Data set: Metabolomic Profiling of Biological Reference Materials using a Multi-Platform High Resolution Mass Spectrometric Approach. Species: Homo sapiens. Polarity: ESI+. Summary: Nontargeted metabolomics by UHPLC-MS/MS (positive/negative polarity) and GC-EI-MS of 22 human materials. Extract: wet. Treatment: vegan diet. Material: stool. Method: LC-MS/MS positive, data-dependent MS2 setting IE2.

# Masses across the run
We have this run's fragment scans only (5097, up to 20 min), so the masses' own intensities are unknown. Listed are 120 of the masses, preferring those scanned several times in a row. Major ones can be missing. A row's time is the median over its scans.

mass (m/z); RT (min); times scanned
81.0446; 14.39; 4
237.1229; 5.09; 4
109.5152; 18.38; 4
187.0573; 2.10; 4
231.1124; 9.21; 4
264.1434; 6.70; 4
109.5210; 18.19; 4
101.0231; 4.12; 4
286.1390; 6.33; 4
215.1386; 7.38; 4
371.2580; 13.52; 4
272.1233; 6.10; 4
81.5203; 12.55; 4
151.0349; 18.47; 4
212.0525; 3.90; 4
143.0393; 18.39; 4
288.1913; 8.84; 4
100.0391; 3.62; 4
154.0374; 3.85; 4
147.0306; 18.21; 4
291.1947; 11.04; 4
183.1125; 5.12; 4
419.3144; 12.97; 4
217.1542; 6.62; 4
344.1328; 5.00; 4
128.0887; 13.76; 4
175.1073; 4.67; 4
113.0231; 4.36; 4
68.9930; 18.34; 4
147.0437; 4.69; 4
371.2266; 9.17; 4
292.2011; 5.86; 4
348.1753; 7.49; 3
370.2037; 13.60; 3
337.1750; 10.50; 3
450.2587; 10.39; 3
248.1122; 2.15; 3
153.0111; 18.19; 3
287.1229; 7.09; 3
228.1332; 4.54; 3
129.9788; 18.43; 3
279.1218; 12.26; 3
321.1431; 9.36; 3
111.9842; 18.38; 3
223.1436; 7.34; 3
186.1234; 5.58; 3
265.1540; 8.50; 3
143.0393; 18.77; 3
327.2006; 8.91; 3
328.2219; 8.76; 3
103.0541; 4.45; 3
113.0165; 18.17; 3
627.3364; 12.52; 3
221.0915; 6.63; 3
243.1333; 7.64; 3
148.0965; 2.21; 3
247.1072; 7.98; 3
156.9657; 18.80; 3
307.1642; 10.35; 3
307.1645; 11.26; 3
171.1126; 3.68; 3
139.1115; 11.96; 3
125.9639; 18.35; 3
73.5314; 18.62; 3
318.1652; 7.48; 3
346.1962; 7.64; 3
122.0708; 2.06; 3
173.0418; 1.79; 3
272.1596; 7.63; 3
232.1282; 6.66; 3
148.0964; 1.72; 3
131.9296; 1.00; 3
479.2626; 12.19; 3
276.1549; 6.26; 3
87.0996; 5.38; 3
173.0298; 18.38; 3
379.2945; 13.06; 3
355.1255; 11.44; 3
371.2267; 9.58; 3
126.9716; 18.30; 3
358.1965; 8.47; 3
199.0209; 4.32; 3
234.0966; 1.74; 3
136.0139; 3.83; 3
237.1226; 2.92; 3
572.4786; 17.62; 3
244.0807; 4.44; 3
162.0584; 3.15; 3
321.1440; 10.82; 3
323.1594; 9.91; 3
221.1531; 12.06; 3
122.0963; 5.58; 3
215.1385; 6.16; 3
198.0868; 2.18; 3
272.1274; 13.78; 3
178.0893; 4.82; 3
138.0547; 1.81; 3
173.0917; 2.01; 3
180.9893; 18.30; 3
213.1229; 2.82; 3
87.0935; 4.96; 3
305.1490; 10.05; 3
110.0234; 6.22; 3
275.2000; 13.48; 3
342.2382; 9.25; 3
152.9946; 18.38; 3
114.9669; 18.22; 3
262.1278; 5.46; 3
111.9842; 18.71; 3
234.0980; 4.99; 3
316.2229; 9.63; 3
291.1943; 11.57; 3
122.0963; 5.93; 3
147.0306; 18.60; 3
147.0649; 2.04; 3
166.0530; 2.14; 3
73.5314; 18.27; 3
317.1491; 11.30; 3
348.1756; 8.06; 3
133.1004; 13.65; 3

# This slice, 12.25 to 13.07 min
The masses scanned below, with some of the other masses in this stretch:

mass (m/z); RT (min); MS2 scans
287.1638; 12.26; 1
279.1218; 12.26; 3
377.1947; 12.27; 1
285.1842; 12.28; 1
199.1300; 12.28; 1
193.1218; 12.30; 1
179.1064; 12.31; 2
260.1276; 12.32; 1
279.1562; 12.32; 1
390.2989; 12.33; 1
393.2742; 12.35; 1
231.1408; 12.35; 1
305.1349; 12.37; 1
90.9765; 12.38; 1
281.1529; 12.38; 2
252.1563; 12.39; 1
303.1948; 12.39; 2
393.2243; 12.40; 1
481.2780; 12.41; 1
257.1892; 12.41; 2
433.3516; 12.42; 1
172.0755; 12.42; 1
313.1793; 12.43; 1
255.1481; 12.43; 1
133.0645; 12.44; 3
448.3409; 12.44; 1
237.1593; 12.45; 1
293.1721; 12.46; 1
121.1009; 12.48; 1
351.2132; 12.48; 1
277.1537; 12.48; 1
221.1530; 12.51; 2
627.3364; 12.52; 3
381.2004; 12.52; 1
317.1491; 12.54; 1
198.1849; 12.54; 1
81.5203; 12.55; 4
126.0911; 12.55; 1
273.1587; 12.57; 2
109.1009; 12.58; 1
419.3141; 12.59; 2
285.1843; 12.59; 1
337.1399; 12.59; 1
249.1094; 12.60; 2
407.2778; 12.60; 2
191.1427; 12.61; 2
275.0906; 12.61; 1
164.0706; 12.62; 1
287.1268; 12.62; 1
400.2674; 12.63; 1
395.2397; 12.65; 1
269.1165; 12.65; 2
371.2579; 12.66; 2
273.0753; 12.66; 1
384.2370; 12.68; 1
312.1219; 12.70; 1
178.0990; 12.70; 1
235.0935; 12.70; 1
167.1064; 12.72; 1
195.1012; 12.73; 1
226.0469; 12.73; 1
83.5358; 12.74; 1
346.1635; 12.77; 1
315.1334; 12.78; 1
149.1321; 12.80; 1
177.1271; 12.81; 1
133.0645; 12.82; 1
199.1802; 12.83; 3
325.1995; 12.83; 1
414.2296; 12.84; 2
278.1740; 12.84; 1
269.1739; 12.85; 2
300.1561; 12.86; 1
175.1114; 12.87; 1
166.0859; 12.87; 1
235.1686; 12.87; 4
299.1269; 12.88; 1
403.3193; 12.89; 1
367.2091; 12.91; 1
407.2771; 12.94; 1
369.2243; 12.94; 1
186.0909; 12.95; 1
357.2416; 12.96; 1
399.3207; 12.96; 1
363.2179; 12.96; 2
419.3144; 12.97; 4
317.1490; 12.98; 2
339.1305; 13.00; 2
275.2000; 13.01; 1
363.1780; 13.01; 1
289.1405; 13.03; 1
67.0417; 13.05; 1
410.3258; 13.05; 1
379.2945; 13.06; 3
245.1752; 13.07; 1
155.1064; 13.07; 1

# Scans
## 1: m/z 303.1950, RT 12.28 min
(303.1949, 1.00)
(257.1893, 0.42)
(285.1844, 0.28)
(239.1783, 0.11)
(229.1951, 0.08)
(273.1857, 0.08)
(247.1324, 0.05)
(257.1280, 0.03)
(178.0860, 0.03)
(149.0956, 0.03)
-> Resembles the [M+H]+ spectrum of Terrecyclic Acid (C=C1C(=O)CC2C3CCC(C(=O)O)C12CC3(C)C, m/z 249.1485); the precursor differs by +C4H6. (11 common, 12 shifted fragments) So [M+H]+ of C19H26O3. The link is tentative.
Peak assignments:
  229.1951 C17H25+ loss of C2H2O3
  239.1783 C18H23+ loss of CH2O2 + H2O
  247.1324 C15H19O3+ loss of C4H8
  257.1893 C18H25O+ loss of CH2O2
  285.1844 C19H25O2+ loss of H2O
  303.1949 C19H27O3+ precursor

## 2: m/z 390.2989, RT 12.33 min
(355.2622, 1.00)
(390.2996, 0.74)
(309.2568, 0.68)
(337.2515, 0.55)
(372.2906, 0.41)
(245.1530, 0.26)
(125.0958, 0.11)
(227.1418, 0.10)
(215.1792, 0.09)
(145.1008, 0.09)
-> Ion formula C24H40NO3+; adduct and structure open. (p = 0.98). Likely class: Steroids and steroid derivatives.
Peak assignments:
  125.0958 C8H13O+
  145.1008 C11H13+
  215.1792 C16H23+
  245.1530 C16H21O2+
  309.2568 C23H33+
  337.2515 C24H33O+ loss of 2 H2O + NH3
  355.2622 C24H35O2+ loss of H2O + NH3
  372.2906 C24H38NO2+ loss of H2O
  390.2996 C24H40NO3+ precursor

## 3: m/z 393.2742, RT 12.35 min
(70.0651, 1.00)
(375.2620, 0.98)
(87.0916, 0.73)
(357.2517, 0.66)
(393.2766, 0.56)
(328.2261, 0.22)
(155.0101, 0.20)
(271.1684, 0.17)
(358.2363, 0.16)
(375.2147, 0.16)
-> Likely formula C22H36N2O4 ([M+H]+, ion C22H37N2O4+). (p = 0.82).
Peak assignments:
  70.0651 C4H8N+
  87.0916 C4H11N2+
  328.2261 C21H30NO2+
  358.2363 C22H32NO3+ loss of H2O + NH3
  393.2766 C22H37N2O4+ precursor

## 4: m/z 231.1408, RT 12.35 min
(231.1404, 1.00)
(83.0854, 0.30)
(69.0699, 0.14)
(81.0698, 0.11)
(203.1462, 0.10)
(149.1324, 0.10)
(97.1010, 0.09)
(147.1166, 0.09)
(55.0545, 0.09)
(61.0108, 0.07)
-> Ion formula C12H23O2S+; adduct and structure open. (p = 1.00).
Peak assignments:
  55.0545 C4H7+
  61.0108 C2H5S+
  69.0699 C5H9+
  81.0698 C6H9+
  83.0854 C6H11+
  97.1010 C7H13+
  147.1166 C11H15+
  149.1324 C11H17+
  203.1462 C11H23OS+ loss of CO
  231.1404 C12H23O2S+ precursor

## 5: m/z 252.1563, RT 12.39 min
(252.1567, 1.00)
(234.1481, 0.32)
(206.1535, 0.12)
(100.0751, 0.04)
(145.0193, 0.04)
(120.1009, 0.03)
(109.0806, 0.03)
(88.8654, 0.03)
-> Ion formula C12H23NNaO3+; adduct and structure open. This ion alone may not settle the call.

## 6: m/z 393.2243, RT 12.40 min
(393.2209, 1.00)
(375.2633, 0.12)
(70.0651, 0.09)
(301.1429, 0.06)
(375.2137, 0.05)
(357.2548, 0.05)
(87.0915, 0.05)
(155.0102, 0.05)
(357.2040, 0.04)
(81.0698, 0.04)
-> Mass differences fit H2O to 375.2137, 2 H2O to 357.2040. Low-mass fragments fit 87.0915 C4H11N2+, 81.0698 C6H9+, 70.0651 C4H8N+. Commonly read as 70.0651 (proline immonium), though other structures fit.

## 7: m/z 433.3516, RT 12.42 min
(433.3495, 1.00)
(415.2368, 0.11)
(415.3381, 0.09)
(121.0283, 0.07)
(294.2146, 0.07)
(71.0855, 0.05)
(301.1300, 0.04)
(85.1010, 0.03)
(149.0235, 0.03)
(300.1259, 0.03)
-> Low-mass fragments fit 85.1010 C6H13+, 71.0855 C5H11+.

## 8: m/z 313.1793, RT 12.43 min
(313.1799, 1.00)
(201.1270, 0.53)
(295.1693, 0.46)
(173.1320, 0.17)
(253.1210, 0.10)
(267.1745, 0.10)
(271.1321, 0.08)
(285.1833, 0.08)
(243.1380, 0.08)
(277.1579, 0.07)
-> Ion formula C20H25O3+; adduct and structure open. (p = 1.00).
Peak assignments:
  173.1320 C13H17+
  201.1270 C14H17O+
  243.1380 C16H19O2+ loss of C4H6O
  253.1210 C17H17O2+ loss of C3H8O
  267.1745 C19H23O+ loss of CH2O2
  271.1321 C17H19O3+ loss of C3H6
  277.1579 C20H21O+ loss of 2 H2O
  295.1693 C20H23O2+ loss of H2O
  313.1799 C20H25O3+ precursor

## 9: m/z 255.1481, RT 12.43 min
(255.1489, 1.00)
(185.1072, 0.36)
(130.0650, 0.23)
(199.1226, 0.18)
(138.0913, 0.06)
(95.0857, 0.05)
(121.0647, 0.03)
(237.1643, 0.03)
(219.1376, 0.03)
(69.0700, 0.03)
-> Ion formula C16H19N2O+; adduct and structure open. (p = 0.99). Likely class: Indoles and derivatives.
Peak assignments:
  69.0700 C5H9+
  95.0857 C7H11+
  121.0647 C8H9O+
  130.0650 C9H8N+
  138.0913 C8H12NO+
  185.1072 C12H13N2+ loss of C4H6O
  199.1226 C13H15N2+ loss of C3H4O
  255.1489 C16H19N2O+ precursor

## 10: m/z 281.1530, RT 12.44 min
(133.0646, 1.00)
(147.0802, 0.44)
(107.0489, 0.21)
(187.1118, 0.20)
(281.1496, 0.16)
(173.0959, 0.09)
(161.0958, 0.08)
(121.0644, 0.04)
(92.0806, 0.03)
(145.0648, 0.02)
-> Ion formula C19H21O2+; adduct and structure open. (p = 1.00).
Peak assignments:
  107.0489 C7H7O+
  133.0646 C9H9O+
  147.0802 C10H11O+
  161.0958 C11H13O+
  173.0959 C12H13O+
  187.1118 C13H15O+ loss of C6H6O

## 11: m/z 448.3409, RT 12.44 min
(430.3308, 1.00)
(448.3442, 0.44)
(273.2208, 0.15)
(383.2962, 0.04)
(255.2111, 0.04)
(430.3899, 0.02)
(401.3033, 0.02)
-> Ion formula C27H46NO4+; adduct and structure open. (p = 1.00). Likely class: Steroids and steroid derivatives.
Peak assignments:
  273.2208 C19H29O+
  430.3308 C27H44NO3+ loss of H2O
  448.3442 C27H46NO4+ precursor

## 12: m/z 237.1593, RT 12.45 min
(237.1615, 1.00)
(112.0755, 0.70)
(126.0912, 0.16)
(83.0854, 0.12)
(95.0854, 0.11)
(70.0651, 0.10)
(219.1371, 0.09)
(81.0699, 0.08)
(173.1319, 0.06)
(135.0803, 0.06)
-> Ranked ion formulas (unconfirmed): C13H21N2O2+, score 0.57. If right, neutral C13H20N2O2, [M+H]+. Assuming C13H21N2O2+: assigned ions: 135.0803 C9H11O+, 126.0912 C7H12NO+, 112.0755 C6H10NO+, 95.0854 C7H11+, 83.0854 C6H11+, 81.0699 C6H9+, 70.0651 C4H8N+.

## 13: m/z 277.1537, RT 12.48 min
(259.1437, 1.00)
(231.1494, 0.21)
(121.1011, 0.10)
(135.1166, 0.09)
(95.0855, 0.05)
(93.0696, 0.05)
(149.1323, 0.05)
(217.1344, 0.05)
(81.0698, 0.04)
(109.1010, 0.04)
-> Ion formula C15H21N2O3+; adduct and structure open. (p = 1.00).
Peak assignments:
  81.0698 C6H9+
  93.0696 C7H9+
  95.0855 C7H11+
  109.1010 C8H13+
  121.1011 C9H13+
  135.1166 C10H15+
  149.1323 C11H17+
  231.1494 C14H19N2O+ loss of CH2O2
  259.1437 C15H19N2O2+ loss of H2O

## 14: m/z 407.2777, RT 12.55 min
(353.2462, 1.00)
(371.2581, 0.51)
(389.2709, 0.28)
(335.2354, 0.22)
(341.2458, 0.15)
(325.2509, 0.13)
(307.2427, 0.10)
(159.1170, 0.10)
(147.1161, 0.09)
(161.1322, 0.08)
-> Likely formula C24H38O5 ([M+H]+, ion C24H39O5+). (p = 0.93). Likely class: Steroids and steroid derivatives.
Peak assignments:
  147.1161 C11H15+
  159.1170 C12H15+
  161.1322 C12H17+
  307.2427 C23H31+
  325.2509 C23H33O+
  335.2354 C24H31O+
  341.2458 C23H33O2+
  353.2462 C24H33O2+ loss of 3 H2O
  371.2581 C24H35O3+ loss of 2 H2O
Possible structures for C24H38O5 [M+H]+ (probability):
  3alpha,12beta-Dihydroxy-11-oxo-5beta-cholan-24-oic Acid, CC(CCC(=O)O)C1CCC2C3CCC4CC(O)CCC4(C)C3C(=O)C(O)C12C: 5%
  3-alpha-7-beta-12-keto, CC(CCC(=O)O)C1CCC2C3C(O)CC4CC(O)CCC4(C)C3CC(=O)C12C: 5%
  3alpha,9alpha-Dihydroxy-11-oxo-5beta-cholan-24-oic Acid, CC(CCC(=O)O)C1CCC2C3CCC4CC(O)CCC4(C)C3(O)C(=O)CC12C: 4%
  CC(CCC(=O)O)C1CCC2C3C(O)C(=O)C4CC(O)CCC4(C)C3CCC12C: 3%
  not listed: 83%

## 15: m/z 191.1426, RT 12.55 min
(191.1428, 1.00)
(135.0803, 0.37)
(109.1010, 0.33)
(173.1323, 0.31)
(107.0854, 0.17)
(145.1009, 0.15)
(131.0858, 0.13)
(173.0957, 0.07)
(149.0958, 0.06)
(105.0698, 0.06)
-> Ion formula C13H19O+; adduct and structure open. (p = 1.00).
Peak assignments:
  105.0698 C8H9+ loss of C5H10O
  107.0854 C8H11+ loss of C5H8O
  109.1010 C8H13+ loss of C5H6O
  131.0858 C10H11+ loss of C3H8O
  135.0803 C9H11O+ loss of C4H8
  145.1009 C11H13+ loss of C2H6O
  149.0958 C10H13O+ loss of C3H6
  173.1323 C13H17+ loss of H2O
  191.1428 C13H19O+ precursor

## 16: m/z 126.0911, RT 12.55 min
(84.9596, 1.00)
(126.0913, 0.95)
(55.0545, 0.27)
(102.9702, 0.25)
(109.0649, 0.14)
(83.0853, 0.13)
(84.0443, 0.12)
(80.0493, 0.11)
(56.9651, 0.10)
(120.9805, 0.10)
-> Ion formula C7H12NO+; adduct and structure open.

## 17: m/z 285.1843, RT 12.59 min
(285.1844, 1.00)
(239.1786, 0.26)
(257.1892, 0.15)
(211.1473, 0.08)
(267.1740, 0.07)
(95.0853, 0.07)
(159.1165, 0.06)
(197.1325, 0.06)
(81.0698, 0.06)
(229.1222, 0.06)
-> Ion formula C19H25O2+; adduct and structure open. (p = 1.00).
Peak assignments:
  81.0698 C6H9+
  95.0853 C7H11+
  159.1165 C12H15+
  197.1325 C15H17+ loss of C4H8O2
  211.1473 C16H19+ loss of C3H6O2
  229.1222 C15H17O2+ loss of C4H8
  239.1786 C18H23+ loss of CH2O2
  257.1892 C18H25O+ loss of CO
  267.1740 C19H23O+ loss of H2O
  285.1844 C19H25O2+ precursor

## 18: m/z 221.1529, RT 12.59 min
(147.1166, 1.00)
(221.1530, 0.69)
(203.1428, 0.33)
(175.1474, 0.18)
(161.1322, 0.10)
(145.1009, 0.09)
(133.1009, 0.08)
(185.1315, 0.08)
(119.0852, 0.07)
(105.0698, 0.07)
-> Ion formula C14H21O2+; adduct and structure open. (p = 1.00).
Peak assignments:
  105.0698 C8H9+
  119.0852 C9H11+
  133.1009 C10H13+ loss of C4H8O2
  145.1009 C11H13+ loss of C3H8O2
  147.1166 C11H15+ loss of C3H6O2
  161.1322 C12H17+ loss of C2H4O2
  175.1474 C13H19+ loss of CH2O2
  185.1315 C14H17+ loss of 2 H2O
  203.1428 C14H19O+ loss of H2O
  221.1530 C14H21O2+ precursor

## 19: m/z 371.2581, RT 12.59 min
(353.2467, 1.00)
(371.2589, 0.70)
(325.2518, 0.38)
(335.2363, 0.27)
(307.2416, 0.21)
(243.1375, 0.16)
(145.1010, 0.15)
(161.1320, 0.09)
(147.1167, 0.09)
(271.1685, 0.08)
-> Elutes with scan 14, and together they fit one molecule, C24H38O5, as [M+H]+ there and [M+H-2H2O]+ here. That would make the ion C24H35O3+.
Peak assignments:
  145.1010 C11H13+
  147.1167 C11H15+
  161.1320 C12H17+
  243.1375 C16H19O2+
  271.1685 C18H23O2+
  307.2416 C23H31+ loss of CH2O2 + H2O
  325.2518 C23H33O+ loss of CH2O2
  335.2363 C24H31O+ loss of 2 H2O
  353.2467 C24H33O2+ loss of H2O
  371.2589 C24H35O3+ precursor

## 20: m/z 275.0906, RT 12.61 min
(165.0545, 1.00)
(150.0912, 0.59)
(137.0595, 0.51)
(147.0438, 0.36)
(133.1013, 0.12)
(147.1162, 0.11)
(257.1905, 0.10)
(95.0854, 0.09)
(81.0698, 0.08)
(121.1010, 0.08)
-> Likely formula C15H14O5 ([M+H]+, ion C15H15O5+). (p = 0.94).
Peak assignments:
  81.0698 C6H9+
  95.0854 C7H11+
  137.0595 C8H9O2+
  147.0438 C9H7O2+
  165.0545 C9H9O3+

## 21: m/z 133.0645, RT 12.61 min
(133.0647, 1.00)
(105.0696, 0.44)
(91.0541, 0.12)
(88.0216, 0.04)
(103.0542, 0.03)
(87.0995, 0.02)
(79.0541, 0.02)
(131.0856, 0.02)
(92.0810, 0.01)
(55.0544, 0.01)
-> Ion formula C9H9O+; adduct and structure open. (p = 1.00).
Peak assignments:
  79.0541 C6H7+ loss of C3H2O
  91.0541 C7H7+ loss of C2H2O
  103.0542 C8H7+ loss of CH2O
  105.0696 C8H9+ loss of CO
  133.0647 C9H9O+ precursor

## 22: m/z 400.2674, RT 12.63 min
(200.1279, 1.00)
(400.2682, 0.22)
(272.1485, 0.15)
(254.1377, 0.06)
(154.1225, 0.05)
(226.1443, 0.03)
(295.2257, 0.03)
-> Ranked ion formulas (unconfirmed): C21H38NO6+, score 0.44.

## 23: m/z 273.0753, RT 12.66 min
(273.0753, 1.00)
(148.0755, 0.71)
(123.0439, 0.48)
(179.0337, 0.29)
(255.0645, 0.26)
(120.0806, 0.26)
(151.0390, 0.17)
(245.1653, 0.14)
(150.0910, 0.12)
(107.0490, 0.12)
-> Mass differences fit H2O to 255.0645. Low-mass fragments fit 123.0439 C7H7O2+, 120.0806 C8H10N+, 107.0490 C7H7O+. Commonly read as 120.0806 (phenylalanine immonium), though other structures fit.

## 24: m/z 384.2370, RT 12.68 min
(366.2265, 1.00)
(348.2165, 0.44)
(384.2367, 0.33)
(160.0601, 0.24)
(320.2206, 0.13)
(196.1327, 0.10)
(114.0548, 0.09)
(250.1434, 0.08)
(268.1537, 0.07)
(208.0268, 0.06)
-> Likely formula C20H33NO6 ([M+H]+, ion C20H34NO6+). (p = 0.74).
Peak assignments:
  114.0548 C5H8NO2+
  160.0601 C6H10NO4+
  196.1327 C11H18NO2+
  250.1434 C14H20NO3+
  268.1537 C14H22NO4+
  320.2206 C19H30NO3+ loss of CH2O2 + H2O
  348.2165 C20H30NO4+ loss of 2 H2O
  366.2265 C20H32NO5+ loss of H2O
  384.2367 C20H34NO6+ precursor

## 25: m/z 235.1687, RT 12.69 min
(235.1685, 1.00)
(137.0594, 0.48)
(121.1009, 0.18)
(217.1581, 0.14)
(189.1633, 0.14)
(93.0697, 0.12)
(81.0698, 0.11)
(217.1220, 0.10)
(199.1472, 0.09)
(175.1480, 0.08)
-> Ion formula C15H23O2+; adduct and structure open. (p = 1.00).
Peak assignments:
  81.0698 C6H9+
  93.0697 C7H9+
  121.1009 C9H13+
  137.0594 C8H9O2+ loss of C7H14
  175.1480 C13H19+ loss of C2H4O2
  189.1633 C14H21+ loss of CH2O2
  199.1472 C15H19+ loss of 2 H2O
  217.1581 C15H21O+ loss of H2O
  235.1685 C15H23O2+ precursor

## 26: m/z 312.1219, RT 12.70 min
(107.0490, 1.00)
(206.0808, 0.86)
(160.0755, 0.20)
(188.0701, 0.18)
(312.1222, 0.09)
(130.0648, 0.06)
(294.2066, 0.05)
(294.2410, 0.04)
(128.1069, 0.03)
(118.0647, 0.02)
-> Likely formula C18H17NO4 ([M+H]+, ion C18H18NO4+). (p = 0.94). Likely class: Indoles and derivatives.
Peak assignments:
  107.0490 C7H7O+
  130.0648 C9H8N+
  160.0755 C10H10NO+
  188.0701 C11H10NO2+
  206.0808 C11H12NO3+
  312.1222 C18H18NO4+ precursor

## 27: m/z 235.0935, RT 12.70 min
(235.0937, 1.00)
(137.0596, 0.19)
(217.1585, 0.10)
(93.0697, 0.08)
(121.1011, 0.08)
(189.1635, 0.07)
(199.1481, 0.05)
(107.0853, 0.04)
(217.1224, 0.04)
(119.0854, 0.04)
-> Ion formula C11H16NaO4+; adduct and structure open. This ion alone may not settle the call. (p = 0.96).
Peak assignments:
  93.0697 C7H9+
  107.0853 C8H11+
  119.0854 C9H11+
  121.1011 C9H13+
  137.0596 C8H9O2+ loss of C3H7NaO2
  235.0937 C11H16NaO4+ precursor

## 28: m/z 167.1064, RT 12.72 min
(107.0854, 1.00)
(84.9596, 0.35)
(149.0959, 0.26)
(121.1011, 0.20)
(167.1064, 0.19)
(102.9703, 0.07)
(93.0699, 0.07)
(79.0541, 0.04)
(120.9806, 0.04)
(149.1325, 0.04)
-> Ion formula C10H15O2+; adduct and structure open. (p = 1.00).
Peak assignments:
  93.0699 C7H9+ loss of C3H6O2
  107.0854 C8H11+ loss of C2H4O2
  121.1011 C9H13+ loss of CH2O2
  149.0959 C10H13O+ loss of H2O
  167.1064 C10H15O2+ precursor

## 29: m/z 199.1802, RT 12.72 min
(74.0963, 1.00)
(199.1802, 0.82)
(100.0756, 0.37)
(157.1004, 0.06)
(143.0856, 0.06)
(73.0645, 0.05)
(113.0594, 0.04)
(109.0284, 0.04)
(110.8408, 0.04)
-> Likely formula C11H22N2O ([M+H]+, ion C11H23N2O+). (p = 0.94). Likely class: Organic carbonic acids and derivatives.
Peak assignments:
  73.0645 C4H9O+
  74.0963 C4H12N+
  100.0756 C5H10NO+ loss of C6H13N
  199.1802 C11H23N2O+ precursor
Possible structures for C11H22N2O [M+H]+ (probability):
  3-cyclohexyl-1,1-diethylurea, CCN(CC)C(=O)NC1CCCCC1: 33%
  not listed: 67%

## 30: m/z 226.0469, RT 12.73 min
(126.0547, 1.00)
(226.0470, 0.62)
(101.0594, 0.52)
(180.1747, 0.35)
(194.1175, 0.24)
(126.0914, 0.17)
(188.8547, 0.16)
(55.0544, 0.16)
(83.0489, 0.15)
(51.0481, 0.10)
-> Low-mass fragments fit 126.0547 C6H8NO2+, 101.0594 C5H9O2+, 83.0489 C5H7O+, 55.0544 C4H7+.

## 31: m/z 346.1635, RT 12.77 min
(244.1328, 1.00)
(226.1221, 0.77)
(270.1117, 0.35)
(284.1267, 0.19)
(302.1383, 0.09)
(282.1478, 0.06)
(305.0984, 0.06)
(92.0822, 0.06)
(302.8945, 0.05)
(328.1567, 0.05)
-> Tentative composition C19H24NO5+. (p = 0.51).
Peak assignments:
  226.1221 C15H16NO+
  244.1328 C15H18NO2+
  270.1117 C16H16NO3+ loss of C3H8O2
  282.1478 C18H20NO2+ loss of CH2O2 + H2O
  284.1267 C17H18NO3+ loss of C2H6O2
  302.1383 C17H20NO4+ loss of C2H4O

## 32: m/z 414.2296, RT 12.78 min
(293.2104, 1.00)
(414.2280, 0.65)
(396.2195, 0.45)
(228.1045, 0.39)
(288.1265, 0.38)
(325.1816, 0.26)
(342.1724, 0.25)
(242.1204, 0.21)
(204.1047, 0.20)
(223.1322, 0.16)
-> Likely formula C21H35NO5S ([M+H]+, ion C21H36NO5S+). (p = 0.73).
Peak assignments:
  204.1047 C9H18NO2S+
  223.1322 C13H19O3+
  228.1045 C11H18NO2S+
  242.1204 C12H20NO2S+
  288.1265 C13H22NO4S+
  293.2104 C18H29O3+
  325.1816 C18H29O3S+ loss of C3H7NO2
  342.1724 C17H28NO4S+ loss of C4H8O
  396.2195 C21H34NO4S+ loss of H2O
  414.2280 C21H36NO5S+ precursor

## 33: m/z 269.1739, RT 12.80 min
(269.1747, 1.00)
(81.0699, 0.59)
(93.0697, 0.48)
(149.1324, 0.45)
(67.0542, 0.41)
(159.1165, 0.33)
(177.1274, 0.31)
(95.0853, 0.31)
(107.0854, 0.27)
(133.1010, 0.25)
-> Ion formula C15H25O4+; adduct and structure open. (p = 1.00).
Peak assignments:
  67.0542 C5H7+
  81.0699 C6H9+
  93.0697 C7H9+
  95.0853 C7H11+
  107.0854 C8H11+
  133.1010 C10H13+
  149.1324 C11H17+
  159.1165 C12H15+
  177.1274 C12H17O+ loss of C3H8O3
  269.1747 C15H25O4+ precursor

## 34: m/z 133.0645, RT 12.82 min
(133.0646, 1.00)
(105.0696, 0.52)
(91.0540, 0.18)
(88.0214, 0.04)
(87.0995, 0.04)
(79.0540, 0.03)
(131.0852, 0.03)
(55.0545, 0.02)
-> Ion formula C9H9O+; adduct and structure open. (p = 1.00).
Peak assignments:
  79.0540 C6H7+ loss of C3H2O
  91.0540 C7H7+ loss of C2H2O
  105.0696 C8H9+ loss of CO
  133.0646 C9H9O+ precursor

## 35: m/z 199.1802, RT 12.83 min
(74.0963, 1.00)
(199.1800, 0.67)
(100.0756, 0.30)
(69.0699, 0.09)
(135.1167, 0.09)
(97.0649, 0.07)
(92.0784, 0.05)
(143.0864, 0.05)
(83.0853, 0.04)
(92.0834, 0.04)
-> Likely formula C11H22N2O ([M+H]+, ion C11H23N2O+). (p = 0.92). Likely class: Organic carbonic acids and derivatives.
Peak assignments:
  69.0699 C5H9+
  74.0963 C4H12N+
  83.0853 C6H11+
  97.0649 C6H9O+
  100.0756 C5H10NO+ loss of C6H13N
  135.1167 C10H15+
  199.1800 C11H23N2O+ precursor
Possible structures for C11H22N2O [M+H]+ (probability):
  3-cyclohexyl-1,1-diethylurea, CCN(CC)C(=O)NC1CCCCC1: 20%
  not listed: 80%

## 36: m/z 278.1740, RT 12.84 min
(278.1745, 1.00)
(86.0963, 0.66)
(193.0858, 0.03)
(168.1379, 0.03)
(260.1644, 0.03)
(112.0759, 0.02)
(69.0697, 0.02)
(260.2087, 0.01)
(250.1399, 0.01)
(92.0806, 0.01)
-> [M+H]+ of C16H23NO3, probably O=C(CCCCc1ccc(O)c(O)c1)N1CCCCC1. (p = 0.79). Likely class: Piperidines.
Peak assignments:
  86.0963 C5H12N+ from *N1CCCCC1
  168.1379 C10H18NO+ from *CCCCC(=O)N1CCCCC1
  193.0858 C11H13O3+ from *C(=O)CCCCc1ccc(O)c(O)c1
  260.1644 C16H22NO2+ loss of H2O
  278.1745 C16H24NO3+ precursor
Possible structures for C16H23NO3 [M+H]+ (probability):
  O=C(CCCCc1ccc(O)c(O)c1)N1CCCCC1: 79%
  not listed: 21%

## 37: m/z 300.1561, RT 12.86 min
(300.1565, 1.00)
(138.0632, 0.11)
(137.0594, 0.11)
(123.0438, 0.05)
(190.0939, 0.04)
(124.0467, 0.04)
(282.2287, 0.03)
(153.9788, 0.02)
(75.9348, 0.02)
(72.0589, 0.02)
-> Appears at about the same time as scan 36, and the two masses fit one molecule, C16H23NO3, as [M+H]+ there and [M+Na]+ here. The ion is then C16H23NNaO3+.

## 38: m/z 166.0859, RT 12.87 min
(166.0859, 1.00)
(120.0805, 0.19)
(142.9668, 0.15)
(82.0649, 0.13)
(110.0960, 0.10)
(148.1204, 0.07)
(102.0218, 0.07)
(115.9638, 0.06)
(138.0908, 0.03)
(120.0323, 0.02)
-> Ion formula C9H12NO2+; adduct and structure open. (p = 0.99).
Peak assignments:
  82.0649 C5H8N+ loss of C4H4O2
  110.0960 C7H12N+ loss of C2O2
  120.0805 C8H10N+ loss of CH2O2
  138.0908 C8H12NO+ loss of CO
  166.0859 C9H12NO2+ precursor

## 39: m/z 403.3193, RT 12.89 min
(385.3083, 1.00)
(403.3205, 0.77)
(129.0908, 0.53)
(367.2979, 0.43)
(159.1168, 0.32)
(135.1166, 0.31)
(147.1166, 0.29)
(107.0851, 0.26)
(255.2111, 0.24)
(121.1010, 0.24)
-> Ion formula C26H43O3+; adduct and structure open. (p = 1.00). Likely class: Steroids and steroid derivatives.
Peak assignments:
  107.0851 C8H11+
  121.1010 C9H13+
  129.0908 C7H13O2+
  135.1166 C10H15+
  147.1166 C11H15+
  159.1168 C12H15+
  255.2111 C19H27+
  367.2979 C26H39O+ loss of 2 H2O
  385.3083 C26H41O2+ loss of H2O
  403.3205 C26H43O3+ precursor

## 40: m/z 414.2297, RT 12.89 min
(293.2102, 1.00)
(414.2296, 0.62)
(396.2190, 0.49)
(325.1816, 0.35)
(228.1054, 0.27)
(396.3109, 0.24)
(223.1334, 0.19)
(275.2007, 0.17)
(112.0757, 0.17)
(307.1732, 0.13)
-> Likely formula C21H35NO5S ([M+H]+, ion C21H36NO5S+). (p = 0.74).
Peak assignments:
  112.0757 C6H10NO+
  223.1334 C13H19O3+
  228.1054 C11H18NO2S+
  275.2007 C18H27O2+
  293.2102 C18H29O3+
  307.1732 C18H27O2S+
  325.1816 C18H29O3S+ loss of C3H7NO2
  396.2190 C21H34NO4S+ loss of H2O
  414.2296 C21H36NO5S+ precursor

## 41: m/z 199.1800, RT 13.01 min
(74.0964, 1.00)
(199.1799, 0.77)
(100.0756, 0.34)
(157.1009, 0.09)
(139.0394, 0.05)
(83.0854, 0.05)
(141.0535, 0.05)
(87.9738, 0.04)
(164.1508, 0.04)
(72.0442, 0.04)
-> Likely formula C11H22N2O ([M+H]+, ion C11H23N2O+). (p = 0.94). Likely class: Organic carbonic acids and derivatives.
Peak assignments:
  74.0964 C4H12N+
  83.0854 C6H11+
  100.0756 C5H10NO+ loss of C6H13N
  199.1799 C11H23N2O+ precursor
Possible structures for C11H22N2O [M+H]+ (probability):
  3-cyclohexyl-1,1-diethylurea, CCN(CC)C(=O)NC1CCCCC1: 20%
  not listed: 80%

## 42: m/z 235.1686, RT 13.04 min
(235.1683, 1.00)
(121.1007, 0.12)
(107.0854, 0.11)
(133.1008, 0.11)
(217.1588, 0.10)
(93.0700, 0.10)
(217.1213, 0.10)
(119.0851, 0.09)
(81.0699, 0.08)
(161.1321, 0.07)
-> Ion formula C15H23O2+; adduct and structure open. (p = 0.99).
Peak assignments:
  81.0699 C6H9+
  93.0700 C7H9+
  107.0854 C8H11+
  119.0851 C9H11+
  121.1007 C9H13+
  133.1008 C10H13+
  161.1321 C12H17+ loss of C3H6O2
  217.1588 C15H21O+ loss of H2O
  235.1683 C15H23O2+ precursor

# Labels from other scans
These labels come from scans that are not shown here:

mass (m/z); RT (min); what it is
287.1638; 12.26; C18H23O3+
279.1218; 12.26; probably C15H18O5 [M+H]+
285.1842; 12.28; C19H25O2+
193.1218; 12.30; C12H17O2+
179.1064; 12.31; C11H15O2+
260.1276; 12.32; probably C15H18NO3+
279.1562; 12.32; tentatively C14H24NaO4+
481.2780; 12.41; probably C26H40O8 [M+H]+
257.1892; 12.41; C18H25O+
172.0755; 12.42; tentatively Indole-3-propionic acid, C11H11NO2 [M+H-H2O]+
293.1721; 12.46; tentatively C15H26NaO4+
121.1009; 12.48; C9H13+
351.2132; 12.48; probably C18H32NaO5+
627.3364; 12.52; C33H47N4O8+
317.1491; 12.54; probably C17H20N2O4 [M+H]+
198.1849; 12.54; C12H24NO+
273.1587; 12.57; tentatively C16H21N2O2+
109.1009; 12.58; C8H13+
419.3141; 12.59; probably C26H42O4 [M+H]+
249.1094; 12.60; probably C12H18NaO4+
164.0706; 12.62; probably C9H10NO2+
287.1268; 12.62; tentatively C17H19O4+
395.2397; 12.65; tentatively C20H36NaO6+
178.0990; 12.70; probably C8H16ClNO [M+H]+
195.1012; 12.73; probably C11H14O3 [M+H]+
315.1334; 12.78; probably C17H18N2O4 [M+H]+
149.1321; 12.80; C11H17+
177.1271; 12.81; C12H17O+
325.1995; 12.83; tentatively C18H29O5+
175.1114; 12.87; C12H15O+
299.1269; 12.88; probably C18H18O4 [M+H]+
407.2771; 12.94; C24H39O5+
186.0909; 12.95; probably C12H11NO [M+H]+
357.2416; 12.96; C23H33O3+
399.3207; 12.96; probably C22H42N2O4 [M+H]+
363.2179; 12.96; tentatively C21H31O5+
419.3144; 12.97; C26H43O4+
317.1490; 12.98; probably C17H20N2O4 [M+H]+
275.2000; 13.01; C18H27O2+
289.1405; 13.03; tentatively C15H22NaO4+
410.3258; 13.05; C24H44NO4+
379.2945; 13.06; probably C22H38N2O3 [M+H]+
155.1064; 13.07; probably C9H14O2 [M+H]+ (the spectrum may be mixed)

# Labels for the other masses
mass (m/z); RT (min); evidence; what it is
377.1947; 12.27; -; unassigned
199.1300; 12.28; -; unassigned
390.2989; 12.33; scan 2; C24H40NO3+
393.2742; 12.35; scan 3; probably C22H36N2O4 [M+H]+
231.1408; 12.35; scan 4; C12H23O2S+
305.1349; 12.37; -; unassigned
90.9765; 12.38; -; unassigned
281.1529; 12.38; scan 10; C19H21O2+
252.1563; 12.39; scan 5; probably C12H23NNaO3+
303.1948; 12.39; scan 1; probably C19H26O3 [M+H]+
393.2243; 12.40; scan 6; unassigned
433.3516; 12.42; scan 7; unassigned
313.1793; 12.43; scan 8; C20H25O3+
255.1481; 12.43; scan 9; C16H19N2O+
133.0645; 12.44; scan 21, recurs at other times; C9H9O+ (perhaps background, or a peak's tail)
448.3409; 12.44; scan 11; C27H46NO4+
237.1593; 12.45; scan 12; unassigned
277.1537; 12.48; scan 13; C15H21N2O3+
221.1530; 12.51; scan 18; C14H21O2+
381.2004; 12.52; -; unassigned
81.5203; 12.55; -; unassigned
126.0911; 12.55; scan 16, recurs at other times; probably C7H12NO+ (perhaps background, or a peak's tail)
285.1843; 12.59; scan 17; C19H25O2+
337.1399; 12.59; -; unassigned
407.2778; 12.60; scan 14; probably C24H38O5 [M+H]+
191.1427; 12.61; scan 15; C13H19O+
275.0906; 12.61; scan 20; probably C15H14O5 [M+H]+
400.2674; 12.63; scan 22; unassigned
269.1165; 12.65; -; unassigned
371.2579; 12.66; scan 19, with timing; probably [M+H-2H2O]+ of the molecule that gives 407.2778 (C24H38O5)
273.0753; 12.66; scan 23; unassigned
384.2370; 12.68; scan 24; probably C20H33NO6 [M+H]+
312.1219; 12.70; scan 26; probably C18H17NO4 [M+H]+
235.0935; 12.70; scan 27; probably C11H16NaO4+
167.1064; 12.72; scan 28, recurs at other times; C10H15O2+ (perhaps background, or a peak's tail)
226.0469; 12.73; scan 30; unassigned
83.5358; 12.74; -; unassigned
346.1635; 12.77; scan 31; tentatively C19H24NO5+
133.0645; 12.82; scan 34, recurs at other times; C9H9O+ (perhaps background, or a peak's tail)
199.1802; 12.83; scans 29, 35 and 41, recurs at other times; probably C11H22N2O [M+H]+ (perhaps background, or a peak's tail)
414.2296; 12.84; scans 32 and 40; probably C21H35NO5S [M+H]+
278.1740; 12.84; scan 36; likely O=C(CCCCc1ccc(O)c(O)c1)N1CCCCC1, C16H23NO3 [M+H]+
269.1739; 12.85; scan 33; C15H25O4+
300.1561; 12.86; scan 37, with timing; probably [M+Na]+ of the molecule that gives 278.1740 (likely O=C(CCCCc1ccc(O)c(O)c1)N1CCCCC1)
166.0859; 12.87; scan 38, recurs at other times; C9H12NO2+ (perhaps background, or a peak's tail)
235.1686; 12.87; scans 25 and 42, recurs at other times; C15H23O2+ (perhaps background, or a peak's tail)
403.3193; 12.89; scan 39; C26H43O3+
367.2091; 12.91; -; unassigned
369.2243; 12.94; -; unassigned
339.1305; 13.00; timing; probably [M+Na]+ of the molecule that gives 317.1490 (C17H20N2O4)
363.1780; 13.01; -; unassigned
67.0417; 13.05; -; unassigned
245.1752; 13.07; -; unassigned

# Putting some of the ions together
- At 12.60 min, 2 masses probably come from one molecule, C24H38O5: 407.2778 [M+H]+ and 371.2579 [M+H-2H2O]+.
- At 12.84 min, 2 masses probably come from one molecule, likely O=C(CCCCc1ccc(O)c(O)c1)N1CCCCC1 (C16H23NO3): 278.1740 [M+H]+ and 300.1561 [M+Na]+.
- At 12.98 min, 2 masses probably come from one molecule, C17H20N2O4: 317.1490 [M+H]+ and 339.1305 [M+Na]+.